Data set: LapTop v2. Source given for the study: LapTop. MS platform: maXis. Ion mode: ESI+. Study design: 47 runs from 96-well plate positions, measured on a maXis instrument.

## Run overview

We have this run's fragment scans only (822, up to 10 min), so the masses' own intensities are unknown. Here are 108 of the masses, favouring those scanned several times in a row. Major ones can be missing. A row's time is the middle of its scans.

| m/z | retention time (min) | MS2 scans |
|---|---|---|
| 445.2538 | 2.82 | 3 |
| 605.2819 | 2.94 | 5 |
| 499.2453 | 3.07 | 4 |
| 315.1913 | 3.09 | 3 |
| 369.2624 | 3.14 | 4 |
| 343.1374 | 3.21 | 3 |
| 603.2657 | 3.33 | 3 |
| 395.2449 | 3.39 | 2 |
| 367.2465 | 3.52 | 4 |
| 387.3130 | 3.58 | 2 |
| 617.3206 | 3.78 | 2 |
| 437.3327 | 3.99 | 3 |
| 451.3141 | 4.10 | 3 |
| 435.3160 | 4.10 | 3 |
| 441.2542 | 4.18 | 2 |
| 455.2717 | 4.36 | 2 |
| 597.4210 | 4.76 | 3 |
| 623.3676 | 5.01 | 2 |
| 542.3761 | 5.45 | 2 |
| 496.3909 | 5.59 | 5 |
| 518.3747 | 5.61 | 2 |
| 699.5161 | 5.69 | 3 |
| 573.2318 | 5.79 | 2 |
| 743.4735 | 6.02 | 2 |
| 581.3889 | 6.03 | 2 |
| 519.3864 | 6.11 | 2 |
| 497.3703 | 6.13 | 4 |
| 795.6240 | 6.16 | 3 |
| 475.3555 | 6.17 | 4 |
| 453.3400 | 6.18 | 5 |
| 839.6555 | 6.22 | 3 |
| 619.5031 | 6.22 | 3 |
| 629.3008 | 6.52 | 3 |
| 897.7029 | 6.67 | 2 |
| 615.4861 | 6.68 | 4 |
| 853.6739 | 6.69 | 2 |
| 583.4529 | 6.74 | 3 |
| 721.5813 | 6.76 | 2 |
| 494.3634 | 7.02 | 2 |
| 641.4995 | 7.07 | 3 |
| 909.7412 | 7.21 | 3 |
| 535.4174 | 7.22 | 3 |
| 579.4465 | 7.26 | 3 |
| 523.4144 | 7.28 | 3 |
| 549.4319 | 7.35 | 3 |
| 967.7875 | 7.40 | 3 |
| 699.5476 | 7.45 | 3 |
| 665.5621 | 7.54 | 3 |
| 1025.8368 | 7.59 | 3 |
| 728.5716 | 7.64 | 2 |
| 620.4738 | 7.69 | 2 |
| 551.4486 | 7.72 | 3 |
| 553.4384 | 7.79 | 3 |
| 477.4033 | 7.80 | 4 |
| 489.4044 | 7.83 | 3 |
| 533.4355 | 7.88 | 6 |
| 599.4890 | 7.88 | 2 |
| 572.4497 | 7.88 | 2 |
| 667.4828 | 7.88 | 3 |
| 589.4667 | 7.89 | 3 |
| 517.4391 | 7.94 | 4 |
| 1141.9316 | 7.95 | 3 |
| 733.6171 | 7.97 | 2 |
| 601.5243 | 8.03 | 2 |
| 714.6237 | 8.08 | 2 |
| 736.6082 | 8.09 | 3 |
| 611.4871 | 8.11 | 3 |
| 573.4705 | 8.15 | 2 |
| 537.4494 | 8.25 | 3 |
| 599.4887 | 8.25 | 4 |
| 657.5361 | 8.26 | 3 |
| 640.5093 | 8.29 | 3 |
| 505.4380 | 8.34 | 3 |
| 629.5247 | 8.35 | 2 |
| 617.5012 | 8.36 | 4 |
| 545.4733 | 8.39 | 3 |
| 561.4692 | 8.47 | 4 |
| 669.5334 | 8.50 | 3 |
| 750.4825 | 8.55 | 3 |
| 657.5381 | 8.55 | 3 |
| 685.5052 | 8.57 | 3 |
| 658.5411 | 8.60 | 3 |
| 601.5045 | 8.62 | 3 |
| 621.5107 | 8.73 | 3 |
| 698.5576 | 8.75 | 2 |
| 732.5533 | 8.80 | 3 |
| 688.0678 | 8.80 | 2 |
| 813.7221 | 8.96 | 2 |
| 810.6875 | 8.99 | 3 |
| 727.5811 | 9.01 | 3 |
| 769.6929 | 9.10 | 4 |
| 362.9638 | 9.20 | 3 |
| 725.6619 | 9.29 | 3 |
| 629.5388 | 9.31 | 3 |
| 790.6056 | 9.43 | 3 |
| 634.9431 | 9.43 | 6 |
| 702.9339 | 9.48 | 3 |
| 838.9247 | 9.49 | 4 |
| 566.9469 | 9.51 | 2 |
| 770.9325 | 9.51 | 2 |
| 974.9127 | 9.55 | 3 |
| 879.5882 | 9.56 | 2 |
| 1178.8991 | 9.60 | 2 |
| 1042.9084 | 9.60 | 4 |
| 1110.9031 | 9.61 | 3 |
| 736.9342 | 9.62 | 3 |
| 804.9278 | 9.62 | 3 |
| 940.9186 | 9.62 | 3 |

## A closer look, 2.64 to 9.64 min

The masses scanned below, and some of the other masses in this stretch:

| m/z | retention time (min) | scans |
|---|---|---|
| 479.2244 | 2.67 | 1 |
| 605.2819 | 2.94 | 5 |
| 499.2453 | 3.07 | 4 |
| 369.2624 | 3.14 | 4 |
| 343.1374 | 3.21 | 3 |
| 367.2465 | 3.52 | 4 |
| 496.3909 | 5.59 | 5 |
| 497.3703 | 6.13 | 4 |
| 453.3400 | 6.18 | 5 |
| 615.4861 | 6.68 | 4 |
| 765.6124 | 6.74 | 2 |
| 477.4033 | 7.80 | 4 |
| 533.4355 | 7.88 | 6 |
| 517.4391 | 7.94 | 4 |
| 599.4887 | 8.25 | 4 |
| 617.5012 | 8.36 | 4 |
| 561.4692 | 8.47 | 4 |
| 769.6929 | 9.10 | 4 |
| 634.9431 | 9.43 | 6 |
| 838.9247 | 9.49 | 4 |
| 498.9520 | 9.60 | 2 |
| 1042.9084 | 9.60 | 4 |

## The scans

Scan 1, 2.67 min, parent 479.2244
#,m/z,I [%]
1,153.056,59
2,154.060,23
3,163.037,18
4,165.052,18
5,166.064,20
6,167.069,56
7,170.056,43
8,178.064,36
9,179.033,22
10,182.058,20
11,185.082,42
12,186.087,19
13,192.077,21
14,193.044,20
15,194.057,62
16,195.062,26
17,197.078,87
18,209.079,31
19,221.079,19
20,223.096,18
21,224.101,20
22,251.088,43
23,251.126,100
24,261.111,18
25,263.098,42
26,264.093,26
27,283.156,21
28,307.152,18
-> Ion formula probably C18H40O12P+. The call may need more than this one scan.

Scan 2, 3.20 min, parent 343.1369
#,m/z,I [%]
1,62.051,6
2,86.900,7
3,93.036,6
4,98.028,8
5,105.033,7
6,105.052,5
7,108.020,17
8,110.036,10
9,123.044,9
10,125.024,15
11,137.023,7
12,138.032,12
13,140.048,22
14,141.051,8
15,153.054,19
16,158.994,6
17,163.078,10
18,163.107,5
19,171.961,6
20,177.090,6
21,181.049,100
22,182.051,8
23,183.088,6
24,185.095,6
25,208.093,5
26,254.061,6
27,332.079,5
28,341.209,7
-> Ion C16H23O8+, likely [M+H]+ of C16H22O8; structure open. A better scan would help confirm this.
Fragment ions: m/z 105.033 C7H5O+ | m/z 108.020 C6H4O2+• | m/z 110.036 C6H6O2+• | m/z 123.044 C7H7O2+ | m/z 125.024 C6H5O3+ | m/z 137.023 C7H5O3+ | m/z 138.032 C7H6O3+• | m/z 140.048 C7H8O3+• | m/z 153.054 C8H9O3+ | m/z 177.090 C11H13O2+ | m/z 181.049 C9H9O4+

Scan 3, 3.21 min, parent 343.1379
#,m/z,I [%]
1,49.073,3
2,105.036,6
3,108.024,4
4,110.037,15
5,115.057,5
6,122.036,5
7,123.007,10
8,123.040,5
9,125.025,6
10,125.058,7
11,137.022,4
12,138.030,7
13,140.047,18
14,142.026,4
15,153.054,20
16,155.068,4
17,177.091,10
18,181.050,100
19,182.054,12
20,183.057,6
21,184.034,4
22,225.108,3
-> Ion C16H23O8+, likely [M+H]+ of C16H22O8; structure open. A better scan would help confirm this.
Fragment ions: m/z 110.037 C6H6O2+• | m/z 140.047 C7H8O3+• | m/z 153.054 C8H9O3+ | m/z 177.091 C11H13O2+ | m/z 181.050 C9H9O4+

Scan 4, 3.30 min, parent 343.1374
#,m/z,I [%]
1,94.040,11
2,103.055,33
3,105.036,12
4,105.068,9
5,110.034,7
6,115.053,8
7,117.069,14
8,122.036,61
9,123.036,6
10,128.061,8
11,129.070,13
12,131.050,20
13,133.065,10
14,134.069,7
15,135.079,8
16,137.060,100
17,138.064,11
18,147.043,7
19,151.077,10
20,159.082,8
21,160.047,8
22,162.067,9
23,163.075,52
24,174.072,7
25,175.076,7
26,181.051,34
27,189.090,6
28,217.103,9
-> Ion C16H23O8+, likely [M+H]+ of C16H22O8; structure open.
Fragment ions: m/z 103.055 C8H7+ | m/z 117.069 C9H9+ | m/z 122.036 C7H6O2+• | m/z 129.070 C10H9+ | m/z 131.050 C9H7O+ | m/z 133.065 C9H9O+ | m/z 137.060 C8H9O2+ | m/z 147.043 C9H7O2+ | m/z 163.075 C10H11O2+ | m/z 175.076 C11H11O2+ | m/z 189.090 C12H13O2+

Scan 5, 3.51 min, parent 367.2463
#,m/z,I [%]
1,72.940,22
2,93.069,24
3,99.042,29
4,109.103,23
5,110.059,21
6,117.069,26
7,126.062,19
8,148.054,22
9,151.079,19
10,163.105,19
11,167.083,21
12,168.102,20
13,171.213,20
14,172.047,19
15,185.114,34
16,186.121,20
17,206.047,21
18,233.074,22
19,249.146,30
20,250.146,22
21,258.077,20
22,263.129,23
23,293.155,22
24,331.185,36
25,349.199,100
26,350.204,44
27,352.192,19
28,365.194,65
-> Ion formula probably C21H35O5+. The call may need more than this one scan.

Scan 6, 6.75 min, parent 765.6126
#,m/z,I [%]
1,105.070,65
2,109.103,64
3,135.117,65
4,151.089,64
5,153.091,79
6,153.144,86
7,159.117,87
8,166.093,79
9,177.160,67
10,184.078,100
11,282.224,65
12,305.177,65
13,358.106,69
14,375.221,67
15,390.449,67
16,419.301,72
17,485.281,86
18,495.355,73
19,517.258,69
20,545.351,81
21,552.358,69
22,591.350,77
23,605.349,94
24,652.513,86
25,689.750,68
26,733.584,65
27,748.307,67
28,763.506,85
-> Ion formula probably C41H86N2O8P+.

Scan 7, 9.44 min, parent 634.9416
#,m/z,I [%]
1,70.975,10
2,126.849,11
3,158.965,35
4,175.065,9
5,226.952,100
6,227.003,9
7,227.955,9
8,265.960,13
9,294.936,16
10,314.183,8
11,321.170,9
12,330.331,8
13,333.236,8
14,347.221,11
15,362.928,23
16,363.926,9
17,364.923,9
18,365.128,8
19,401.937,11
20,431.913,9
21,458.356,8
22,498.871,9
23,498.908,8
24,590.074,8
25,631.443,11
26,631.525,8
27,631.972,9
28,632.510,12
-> Reads as inorganic or metal-containing ion.

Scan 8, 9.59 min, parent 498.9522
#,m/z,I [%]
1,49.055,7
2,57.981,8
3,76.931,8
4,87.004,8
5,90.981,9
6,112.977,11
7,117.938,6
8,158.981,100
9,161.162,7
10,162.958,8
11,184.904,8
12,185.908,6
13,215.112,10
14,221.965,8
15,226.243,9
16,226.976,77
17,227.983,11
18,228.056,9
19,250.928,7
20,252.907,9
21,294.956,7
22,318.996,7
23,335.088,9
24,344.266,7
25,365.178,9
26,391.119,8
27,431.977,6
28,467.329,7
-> Reads as inorganic or metal-containing ion.

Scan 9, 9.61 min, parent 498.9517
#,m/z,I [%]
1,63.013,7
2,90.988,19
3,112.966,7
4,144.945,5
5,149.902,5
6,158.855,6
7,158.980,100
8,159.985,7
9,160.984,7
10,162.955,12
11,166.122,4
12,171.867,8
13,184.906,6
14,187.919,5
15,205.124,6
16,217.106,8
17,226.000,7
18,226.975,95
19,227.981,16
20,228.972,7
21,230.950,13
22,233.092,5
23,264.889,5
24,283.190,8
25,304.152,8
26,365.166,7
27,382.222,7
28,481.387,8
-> Reads as inorganic or metal-containing ion.

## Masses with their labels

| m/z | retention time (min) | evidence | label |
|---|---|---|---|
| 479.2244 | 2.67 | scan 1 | tentatively C18H40O12P+ |
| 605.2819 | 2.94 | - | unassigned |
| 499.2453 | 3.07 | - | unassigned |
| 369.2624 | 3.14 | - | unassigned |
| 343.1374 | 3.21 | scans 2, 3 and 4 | probably C16H22O8 [M+H]+ |
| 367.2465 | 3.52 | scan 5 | tentatively C21H35O5+ |
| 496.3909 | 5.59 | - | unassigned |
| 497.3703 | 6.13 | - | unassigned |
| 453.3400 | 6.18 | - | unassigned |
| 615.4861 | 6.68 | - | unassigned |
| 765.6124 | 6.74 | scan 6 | tentatively C41H86N2O8P+ |
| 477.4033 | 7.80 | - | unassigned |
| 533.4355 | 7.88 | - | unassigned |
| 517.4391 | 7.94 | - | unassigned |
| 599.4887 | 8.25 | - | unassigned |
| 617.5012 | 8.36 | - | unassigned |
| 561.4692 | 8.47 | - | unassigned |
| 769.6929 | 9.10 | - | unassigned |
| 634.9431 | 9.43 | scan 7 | probably an inorganic or metal-containing ion |
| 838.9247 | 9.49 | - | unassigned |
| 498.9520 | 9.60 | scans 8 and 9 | probably an inorganic or metal-containing ion |
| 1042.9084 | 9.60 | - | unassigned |